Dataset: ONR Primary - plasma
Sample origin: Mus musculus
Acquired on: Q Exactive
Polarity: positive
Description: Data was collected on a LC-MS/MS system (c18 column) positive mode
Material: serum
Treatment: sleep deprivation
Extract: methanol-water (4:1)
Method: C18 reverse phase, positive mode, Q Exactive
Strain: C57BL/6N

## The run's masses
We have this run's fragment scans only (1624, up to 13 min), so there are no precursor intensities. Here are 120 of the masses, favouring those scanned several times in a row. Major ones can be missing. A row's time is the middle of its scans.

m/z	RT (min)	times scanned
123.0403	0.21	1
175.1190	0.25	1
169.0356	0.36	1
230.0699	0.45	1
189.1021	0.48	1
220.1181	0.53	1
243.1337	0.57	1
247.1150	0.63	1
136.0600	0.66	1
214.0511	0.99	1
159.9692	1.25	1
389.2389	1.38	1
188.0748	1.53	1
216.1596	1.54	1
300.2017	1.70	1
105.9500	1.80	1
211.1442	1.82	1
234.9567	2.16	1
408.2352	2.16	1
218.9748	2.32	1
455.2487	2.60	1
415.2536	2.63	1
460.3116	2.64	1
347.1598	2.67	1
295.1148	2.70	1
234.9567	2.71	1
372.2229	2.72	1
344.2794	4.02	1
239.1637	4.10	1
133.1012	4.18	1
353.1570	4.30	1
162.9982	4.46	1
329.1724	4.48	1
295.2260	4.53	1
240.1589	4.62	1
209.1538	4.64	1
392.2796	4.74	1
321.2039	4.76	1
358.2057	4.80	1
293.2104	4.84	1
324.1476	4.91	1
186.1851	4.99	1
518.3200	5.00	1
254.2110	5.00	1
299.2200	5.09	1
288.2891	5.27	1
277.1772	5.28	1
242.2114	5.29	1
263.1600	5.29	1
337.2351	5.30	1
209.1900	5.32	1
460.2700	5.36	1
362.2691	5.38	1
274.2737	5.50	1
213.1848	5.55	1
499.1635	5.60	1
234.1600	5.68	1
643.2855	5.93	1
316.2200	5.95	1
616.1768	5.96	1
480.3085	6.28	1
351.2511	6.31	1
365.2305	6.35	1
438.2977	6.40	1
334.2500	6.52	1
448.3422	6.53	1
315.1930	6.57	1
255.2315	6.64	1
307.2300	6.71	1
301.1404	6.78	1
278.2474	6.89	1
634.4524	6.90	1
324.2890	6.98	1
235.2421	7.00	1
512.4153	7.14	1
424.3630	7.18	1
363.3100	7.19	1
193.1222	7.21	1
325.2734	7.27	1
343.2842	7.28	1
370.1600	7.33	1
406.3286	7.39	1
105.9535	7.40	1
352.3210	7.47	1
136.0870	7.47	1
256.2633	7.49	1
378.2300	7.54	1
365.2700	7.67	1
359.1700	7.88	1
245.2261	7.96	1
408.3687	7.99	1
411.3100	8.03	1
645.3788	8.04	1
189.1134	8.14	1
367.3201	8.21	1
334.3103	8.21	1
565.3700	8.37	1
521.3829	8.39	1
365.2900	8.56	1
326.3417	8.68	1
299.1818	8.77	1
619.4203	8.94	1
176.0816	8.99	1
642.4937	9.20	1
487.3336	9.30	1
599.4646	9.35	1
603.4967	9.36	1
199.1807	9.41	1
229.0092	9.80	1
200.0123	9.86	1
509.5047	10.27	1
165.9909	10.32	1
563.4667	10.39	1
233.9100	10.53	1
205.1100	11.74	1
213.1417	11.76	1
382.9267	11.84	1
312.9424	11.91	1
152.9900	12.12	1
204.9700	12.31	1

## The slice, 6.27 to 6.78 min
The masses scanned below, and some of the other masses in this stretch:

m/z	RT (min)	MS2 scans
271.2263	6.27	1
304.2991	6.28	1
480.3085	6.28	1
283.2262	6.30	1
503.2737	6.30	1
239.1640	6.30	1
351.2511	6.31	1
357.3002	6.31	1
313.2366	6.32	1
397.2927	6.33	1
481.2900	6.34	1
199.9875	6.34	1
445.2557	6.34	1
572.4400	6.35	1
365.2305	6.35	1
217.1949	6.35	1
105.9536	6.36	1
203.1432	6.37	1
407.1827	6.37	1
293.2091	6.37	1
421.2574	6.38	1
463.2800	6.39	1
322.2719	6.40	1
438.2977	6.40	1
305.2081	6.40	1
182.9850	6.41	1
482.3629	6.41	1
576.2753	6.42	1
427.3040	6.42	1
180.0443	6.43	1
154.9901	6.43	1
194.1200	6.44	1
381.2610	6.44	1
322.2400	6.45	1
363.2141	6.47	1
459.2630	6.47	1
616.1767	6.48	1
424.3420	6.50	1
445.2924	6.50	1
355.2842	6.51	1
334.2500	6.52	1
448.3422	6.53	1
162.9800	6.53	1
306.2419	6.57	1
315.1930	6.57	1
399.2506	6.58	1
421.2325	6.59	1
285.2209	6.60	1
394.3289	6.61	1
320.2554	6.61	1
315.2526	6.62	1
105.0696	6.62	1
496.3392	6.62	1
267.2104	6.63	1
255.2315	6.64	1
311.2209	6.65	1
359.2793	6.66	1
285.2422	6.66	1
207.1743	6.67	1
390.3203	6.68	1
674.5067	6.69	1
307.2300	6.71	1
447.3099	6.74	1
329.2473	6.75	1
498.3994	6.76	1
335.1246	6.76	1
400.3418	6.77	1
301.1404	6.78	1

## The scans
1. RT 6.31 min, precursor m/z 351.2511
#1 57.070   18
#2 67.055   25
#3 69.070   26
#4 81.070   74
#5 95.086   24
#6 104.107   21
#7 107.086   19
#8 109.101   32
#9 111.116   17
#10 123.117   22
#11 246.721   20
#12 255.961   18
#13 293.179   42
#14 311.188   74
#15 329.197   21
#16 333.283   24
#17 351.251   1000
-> Ion C19H36NaO4+, likely [M+Na]+ of C19H36O4; structure open. A better scan would help confirm this.
Peak assignments: 351.251 = C19H36NaO4+ precursor | 123.117 = C9H15+ | 111.116 = C8H15+ | 109.101 = C8H13+ | 107.086 = C8H11+ | 95.086 = C7H11+ | 81.070 = C6H9+ | 69.070 = C5H9+ | 67.055 = C5H7+ | 57.070 = C4H9+

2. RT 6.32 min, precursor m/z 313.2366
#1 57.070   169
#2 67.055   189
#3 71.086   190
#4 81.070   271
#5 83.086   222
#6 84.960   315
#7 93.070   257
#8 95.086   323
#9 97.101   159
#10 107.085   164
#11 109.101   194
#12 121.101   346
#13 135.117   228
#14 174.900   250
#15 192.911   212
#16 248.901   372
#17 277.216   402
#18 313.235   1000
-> Precursor loses 2 H2O to 277.216. Fragments with one fitting formula: 135.117 C10H15+, 121.101 C9H13+, 109.101 C8H13+, 107.085 C8H11+, 97.101 C7H13+, 95.086 C7H11+, 93.070 C7H9+, 83.086 C6H11+, 81.070 C6H9+, 71.086 C5H11+, 67.055 C5H7+, 57.070 C4H9+. No confident formula. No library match.

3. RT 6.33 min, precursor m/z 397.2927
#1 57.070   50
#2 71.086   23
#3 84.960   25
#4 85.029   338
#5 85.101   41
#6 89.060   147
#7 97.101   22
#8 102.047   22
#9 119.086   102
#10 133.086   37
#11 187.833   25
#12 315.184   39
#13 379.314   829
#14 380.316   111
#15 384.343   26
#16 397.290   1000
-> Fragments with one fitting formula: 119.086 C9H11+, 89.060 C4H9O2+, 85.029 C4H5O2+, 57.070 C4H9+. Possible markers: 89.060 (polyethylene glycol unit). No confident formula. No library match.

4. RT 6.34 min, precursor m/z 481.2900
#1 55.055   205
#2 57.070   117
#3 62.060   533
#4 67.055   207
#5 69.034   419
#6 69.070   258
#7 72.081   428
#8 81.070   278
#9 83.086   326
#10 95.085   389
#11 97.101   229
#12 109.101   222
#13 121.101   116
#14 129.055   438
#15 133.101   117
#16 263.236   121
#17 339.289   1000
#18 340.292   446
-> Fragments with one fitting formula: 133.101 C10H13+, 129.055 C6H9O3+, 121.101 C9H13+, 109.101 C8H13+, 97.101 C7H13+, 95.085 C7H11+, 83.086 C6H11+, 81.070 C6H9+, 72.081 C4H10N+, 69.070 C5H9+, 69.034 C4H5O+, 67.055 C5H7+, 62.060 C2H8NO+, 57.070 C4H9+, 55.055 C4H7+. No confident formula. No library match.

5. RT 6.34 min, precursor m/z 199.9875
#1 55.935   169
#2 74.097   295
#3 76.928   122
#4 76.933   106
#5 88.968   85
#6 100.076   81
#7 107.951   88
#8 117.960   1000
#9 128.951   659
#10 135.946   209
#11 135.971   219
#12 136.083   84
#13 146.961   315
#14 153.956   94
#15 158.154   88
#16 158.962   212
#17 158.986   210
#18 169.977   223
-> Likely inorganic or metal-containing ion.

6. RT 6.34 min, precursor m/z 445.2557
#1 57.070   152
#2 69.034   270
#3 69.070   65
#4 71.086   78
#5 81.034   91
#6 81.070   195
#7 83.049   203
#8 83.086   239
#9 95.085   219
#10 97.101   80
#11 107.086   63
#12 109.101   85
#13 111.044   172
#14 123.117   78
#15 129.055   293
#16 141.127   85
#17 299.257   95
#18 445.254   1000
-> Fragments with one fitting formula: 129.055 C6H9O3+, 123.117 C9H15+, 111.044 C6H7O2+, 109.101 C8H13+, 107.086 C8H11+, 97.101 C7H13+, 95.085 C7H11+, 83.086 C6H11+, 83.049 C5H7O+, 81.070 C6H9+, 81.034 C5H5O+, 71.086 C5H11+, 69.070 C5H9+, 69.034 C4H5O+, 57.070 C4H9+. Tentative formulas, best first: C19H42O9P+ 0.16. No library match.

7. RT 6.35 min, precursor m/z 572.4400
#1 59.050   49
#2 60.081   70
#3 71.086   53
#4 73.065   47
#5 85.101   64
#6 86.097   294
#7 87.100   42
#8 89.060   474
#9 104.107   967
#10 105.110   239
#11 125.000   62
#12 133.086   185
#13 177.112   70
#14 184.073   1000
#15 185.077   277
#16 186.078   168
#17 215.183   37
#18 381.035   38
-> Fragments with one fitting formula: 133.086 C6H13O3+, 104.107 C5H14NO+, 89.060 C4H9O2+, 86.097 C5H12N+, 85.101 C6H13+, 71.086 C5H11+, 60.081 C3H10N+. Possible markers: 133.086 (polyethylene glycol unit), 104.107 (choline), 89.060 (polyethylene glycol unit). No confident formula. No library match.

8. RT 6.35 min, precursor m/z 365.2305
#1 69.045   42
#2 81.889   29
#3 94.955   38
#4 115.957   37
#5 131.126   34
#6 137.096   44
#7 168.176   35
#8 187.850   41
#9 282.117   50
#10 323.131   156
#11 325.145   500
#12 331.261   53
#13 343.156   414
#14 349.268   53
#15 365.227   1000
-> Fragments with one fitting formula: 137.096 C9H13O+, 69.045 C3H5N2+. No confident formula. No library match.

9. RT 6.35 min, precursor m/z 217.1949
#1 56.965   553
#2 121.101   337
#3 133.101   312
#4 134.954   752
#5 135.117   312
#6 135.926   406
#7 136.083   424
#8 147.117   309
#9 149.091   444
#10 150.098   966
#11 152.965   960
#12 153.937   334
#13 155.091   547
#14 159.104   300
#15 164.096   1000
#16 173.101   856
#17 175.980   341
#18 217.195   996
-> Ion formula probably C16H25+. This spectrum alone may not be enough to confirm it. Some main peaks are unassigned, so the spectrum may be mixed.

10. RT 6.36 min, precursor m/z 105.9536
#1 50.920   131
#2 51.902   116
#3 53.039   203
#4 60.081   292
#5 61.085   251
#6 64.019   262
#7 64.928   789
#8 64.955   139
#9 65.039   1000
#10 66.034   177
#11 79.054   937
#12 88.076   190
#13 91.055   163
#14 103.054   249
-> No confident formula. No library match.

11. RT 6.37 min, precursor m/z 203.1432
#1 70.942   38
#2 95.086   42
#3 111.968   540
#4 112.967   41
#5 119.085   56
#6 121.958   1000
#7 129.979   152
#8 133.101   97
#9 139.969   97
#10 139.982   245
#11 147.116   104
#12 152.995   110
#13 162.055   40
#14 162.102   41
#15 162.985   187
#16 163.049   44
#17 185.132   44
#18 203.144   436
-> Ion formula probably C14H19O+. This spectrum alone may not be enough to confirm it. Some main peaks are unassigned, so the spectrum may be mixed.

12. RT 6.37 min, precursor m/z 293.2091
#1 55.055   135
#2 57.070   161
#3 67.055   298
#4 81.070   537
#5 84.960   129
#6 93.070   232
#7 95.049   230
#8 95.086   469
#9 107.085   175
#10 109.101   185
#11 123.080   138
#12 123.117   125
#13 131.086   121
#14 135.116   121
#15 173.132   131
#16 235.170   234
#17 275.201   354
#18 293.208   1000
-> Fragments with one fitting formula: 135.116 C10H15+, 123.117 C9H15+, 109.101 C8H13+, 107.085 C8H11+, 95.086 C7H11+, 93.070 C7H9+, 81.070 C6H9+, 67.055 C5H7+, 57.070 C4H9+, 55.055 C4H7+. No confident formula. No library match.

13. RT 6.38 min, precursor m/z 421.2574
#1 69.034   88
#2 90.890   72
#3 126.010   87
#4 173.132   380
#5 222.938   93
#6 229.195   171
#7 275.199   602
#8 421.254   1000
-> Precursor loses C6H10O4 to 275.199. Fragments with one fitting formula: 173.132 C13H17+, 69.034 C4H5O+. No confident formula. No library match.

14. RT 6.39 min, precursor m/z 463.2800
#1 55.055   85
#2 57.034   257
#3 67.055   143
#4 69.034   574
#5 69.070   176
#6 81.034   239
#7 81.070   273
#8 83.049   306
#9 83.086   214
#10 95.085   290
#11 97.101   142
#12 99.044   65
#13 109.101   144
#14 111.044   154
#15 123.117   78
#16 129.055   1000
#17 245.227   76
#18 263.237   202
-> Fragments with one fitting formula: 129.055 C6H9O3+, 123.117 C9H15+, 111.044 C6H7O2+, 109.101 C8H13+, 97.101 C7H13+, 95.085 C7H11+, 83.086 C6H11+, 83.049 C5H7O+, 81.070 C6H9+, 81.034 C5H5O+, 69.070 C5H9+, 69.034 C4H5O+, 67.055 C5H7+, 57.034 C3H5O+, 55.055 C4H7+. No confident formula. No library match.

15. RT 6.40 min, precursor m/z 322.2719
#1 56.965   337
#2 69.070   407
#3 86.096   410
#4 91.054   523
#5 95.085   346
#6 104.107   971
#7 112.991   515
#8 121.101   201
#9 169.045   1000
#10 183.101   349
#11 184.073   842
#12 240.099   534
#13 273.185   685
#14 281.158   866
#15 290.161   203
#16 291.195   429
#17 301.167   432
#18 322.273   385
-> Fragments with one fitting formula: 121.101 C9H13+, 104.107 C5H14NO+, 95.085 C7H11+, 91.054 C7H7+, 86.096 C5H12N+, 69.070 C5H9+. Possible markers: 104.107 (choline), 91.054 (benzyl or tropylium). No confident formula. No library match.

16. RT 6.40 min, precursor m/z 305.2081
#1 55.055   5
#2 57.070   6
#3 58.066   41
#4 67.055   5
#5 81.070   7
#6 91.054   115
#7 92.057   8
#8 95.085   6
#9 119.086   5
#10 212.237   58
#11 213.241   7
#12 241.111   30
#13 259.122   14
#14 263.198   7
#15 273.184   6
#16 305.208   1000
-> Ion formula C17H30NaO3+; adduct and structure open. This ion alone may not settle the call.

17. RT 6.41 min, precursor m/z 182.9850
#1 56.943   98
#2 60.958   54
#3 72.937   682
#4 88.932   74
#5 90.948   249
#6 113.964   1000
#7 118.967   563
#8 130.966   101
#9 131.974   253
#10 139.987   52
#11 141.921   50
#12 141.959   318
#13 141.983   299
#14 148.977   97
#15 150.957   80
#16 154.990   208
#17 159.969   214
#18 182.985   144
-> Likely inorganic or metal-containing ion.

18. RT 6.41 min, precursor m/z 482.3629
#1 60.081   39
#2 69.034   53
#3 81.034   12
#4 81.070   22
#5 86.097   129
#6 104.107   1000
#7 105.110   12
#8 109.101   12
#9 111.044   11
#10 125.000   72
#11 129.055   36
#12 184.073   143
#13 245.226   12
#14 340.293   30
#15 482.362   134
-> Likely the lipid LPC O-16:0 (C24H52NO6P, [M+H]+).
Peak assignments: 482.362 = C24H53NO6P+ precursor | 184.073 = C5H15NO4P+ | 125.000 = C2H6O4P+ | 104.107 = C5H14NO+ | 86.097 = C5H12N+ | 69.034 = C4H5O+

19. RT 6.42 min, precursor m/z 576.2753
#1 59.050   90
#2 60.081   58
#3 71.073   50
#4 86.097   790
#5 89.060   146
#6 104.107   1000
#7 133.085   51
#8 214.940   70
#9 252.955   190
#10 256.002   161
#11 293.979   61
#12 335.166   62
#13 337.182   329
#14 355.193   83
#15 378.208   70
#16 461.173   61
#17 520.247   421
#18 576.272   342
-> Fragments with one fitting formula: 104.107 C5H14NO+, 89.060 C4H9O2+, 86.097 C5H12N+, 60.081 C3H10N+, 59.050 C3H7O+. Possible markers: 104.107 (choline), 86.097 (leucine or isoleucine immonium). No confident formula. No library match.

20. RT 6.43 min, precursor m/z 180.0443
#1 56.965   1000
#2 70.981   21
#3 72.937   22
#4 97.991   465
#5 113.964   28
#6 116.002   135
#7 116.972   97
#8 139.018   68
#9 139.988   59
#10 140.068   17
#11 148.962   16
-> Likely calcium adduct ion: CaC6H10N3O+.

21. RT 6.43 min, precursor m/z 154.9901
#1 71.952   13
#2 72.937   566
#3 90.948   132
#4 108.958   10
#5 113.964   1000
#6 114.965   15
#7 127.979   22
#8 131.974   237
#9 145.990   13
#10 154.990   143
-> Likely inorganic or metal-containing ion.

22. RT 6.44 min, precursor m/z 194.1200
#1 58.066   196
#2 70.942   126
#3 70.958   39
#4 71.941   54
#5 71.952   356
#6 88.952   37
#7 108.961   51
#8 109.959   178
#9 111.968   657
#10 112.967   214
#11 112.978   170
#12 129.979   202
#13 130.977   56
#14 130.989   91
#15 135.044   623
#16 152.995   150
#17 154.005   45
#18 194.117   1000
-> Ion C11H16NO2+, likely [M+H]+ of C11H15NO2; structure open. Some main peaks are unassigned, so the spectrum may be mixed.

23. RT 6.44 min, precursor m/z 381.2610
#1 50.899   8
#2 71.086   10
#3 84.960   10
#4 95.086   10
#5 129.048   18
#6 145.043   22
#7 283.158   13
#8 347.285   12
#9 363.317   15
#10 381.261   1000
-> Ion formula probably C20H38NaO5+. This ion alone may not settle the call.

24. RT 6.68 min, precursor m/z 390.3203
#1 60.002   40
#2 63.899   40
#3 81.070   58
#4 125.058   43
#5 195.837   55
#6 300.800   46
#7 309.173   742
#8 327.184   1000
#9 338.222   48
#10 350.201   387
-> Ion formula C21H44NO5+; adduct and structure open. A better scan would help confirm this. Some main peaks are unassigned, so the spectrum may be mixed.

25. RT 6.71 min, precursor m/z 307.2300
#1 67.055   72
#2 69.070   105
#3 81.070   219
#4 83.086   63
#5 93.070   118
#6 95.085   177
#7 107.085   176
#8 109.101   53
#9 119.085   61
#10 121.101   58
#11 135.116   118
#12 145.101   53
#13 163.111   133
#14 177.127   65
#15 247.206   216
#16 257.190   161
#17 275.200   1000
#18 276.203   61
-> Fragments with one fitting formula: 107.085 C8H11+, 95.085 C7H11+, 93.070 C7H9+, 83.086 C6H11+, 81.070 C6H9+, 69.070 C5H9+, 67.055 C5H7+. No confident formula. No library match.

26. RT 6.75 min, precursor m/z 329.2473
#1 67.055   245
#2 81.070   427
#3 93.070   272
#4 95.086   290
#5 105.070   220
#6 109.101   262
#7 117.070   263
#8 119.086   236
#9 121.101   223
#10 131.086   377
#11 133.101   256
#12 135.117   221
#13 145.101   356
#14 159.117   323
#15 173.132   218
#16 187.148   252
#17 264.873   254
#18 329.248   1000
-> Likely the lipid FA 22:5;O (C22H34O3, [M+H-H2O]+).
Peak assignments: 329.248 = C22H33O2+ precursor | 187.148 = C14H19+ | 173.132 = C13H17+ | 159.117 = C12H15+ | 145.101 = C11H13+ | 135.117 = C10H15+ | 133.101 = C10H13+ | 131.086 = C10H11+ | 121.101 = C9H13+ | 119.086 = C9H11+ | 117.070 = C9H9+ | 109.101 = C8H13+ | 105.070 = C8H9+ | 95.086 = C7H11+ | 93.070 = C7H9+ | 81.070 = C6H9+ | 67.055 = C5H7+

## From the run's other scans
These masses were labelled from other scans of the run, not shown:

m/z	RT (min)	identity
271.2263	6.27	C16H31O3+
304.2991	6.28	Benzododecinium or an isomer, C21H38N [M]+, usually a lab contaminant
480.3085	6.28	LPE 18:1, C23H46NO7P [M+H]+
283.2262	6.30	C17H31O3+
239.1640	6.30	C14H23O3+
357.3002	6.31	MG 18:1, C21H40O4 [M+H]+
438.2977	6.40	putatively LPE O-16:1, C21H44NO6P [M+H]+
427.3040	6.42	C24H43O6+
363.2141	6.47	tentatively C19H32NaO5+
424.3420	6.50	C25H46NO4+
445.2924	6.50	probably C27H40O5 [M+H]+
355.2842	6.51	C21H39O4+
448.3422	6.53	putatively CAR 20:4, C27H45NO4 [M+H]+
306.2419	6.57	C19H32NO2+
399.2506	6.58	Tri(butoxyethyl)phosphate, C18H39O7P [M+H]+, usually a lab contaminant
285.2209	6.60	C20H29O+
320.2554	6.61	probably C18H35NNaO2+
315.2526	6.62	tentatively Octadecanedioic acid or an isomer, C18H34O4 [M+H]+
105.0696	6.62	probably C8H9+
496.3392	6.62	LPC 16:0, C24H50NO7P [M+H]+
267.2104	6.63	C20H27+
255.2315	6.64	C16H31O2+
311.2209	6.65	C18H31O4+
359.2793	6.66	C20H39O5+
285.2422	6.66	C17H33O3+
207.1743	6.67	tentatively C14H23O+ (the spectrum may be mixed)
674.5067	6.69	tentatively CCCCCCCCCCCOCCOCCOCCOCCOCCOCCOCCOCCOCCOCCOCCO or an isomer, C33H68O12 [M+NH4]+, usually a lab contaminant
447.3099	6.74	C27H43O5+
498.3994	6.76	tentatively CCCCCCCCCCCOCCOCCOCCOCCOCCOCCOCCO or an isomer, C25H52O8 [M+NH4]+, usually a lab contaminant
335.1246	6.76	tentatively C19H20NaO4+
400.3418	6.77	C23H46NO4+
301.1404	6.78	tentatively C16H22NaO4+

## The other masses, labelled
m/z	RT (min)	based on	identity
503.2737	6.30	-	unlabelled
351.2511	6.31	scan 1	probably C19H36O4 [M+Na]+
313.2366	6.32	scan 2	unlabelled
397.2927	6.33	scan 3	unlabelled
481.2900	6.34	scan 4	unlabelled
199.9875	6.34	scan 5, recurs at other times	probably an inorganic or metal-containing ion (perhaps background, or a peak's tail)
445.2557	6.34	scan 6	unlabelled
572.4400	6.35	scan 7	unlabelled
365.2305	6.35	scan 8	unlabelled
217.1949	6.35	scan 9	tentatively C16H25+ (the spectrum may be mixed)
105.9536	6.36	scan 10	unlabelled
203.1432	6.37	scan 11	tentatively C14H19O+ (the spectrum may be mixed)
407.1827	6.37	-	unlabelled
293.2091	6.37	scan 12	unlabelled
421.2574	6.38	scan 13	unlabelled
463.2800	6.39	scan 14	unlabelled
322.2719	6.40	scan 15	unlabelled
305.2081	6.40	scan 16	probably C17H30NaO3+
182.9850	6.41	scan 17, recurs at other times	probably an inorganic or metal-containing ion (perhaps background, or a peak's tail)
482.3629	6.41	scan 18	likely LPC O-16:0, C24H52NO6P [M+H]+
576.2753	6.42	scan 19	unlabelled
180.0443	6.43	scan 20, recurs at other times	probably a calcium adduct ion (perhaps background, or a peak's tail)
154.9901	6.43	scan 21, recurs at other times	probably an inorganic or metal-containing ion (perhaps background, or a peak's tail)
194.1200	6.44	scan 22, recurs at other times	probably C11H15NO2 [M+H]+ (the spectrum may be mixed) (perhaps background, or a peak's tail)
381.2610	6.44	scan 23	tentatively C20H38NaO5+
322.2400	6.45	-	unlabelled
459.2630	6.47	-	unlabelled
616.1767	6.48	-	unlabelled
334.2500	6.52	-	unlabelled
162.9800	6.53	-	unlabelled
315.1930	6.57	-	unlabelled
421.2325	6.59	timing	probably [M+Na]+ of the molecule that gives 399.2506 (Tri(butoxyethyl)phosphate), usually a lab contaminant
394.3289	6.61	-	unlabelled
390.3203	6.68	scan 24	probably C21H44NO5+ (the spectrum may be mixed)
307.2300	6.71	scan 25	unlabelled
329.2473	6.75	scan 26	likely FA 22:5;O, C22H34O3 [M+H-H2O]+

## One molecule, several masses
- At 6.58 min, 2 masses probably come from one molecule, Tri(butoxyethyl)phosphate (C18H39O7P), usually a lab contaminant: 399.2506 [M+H]+ and 421.2325 [M+Na]+.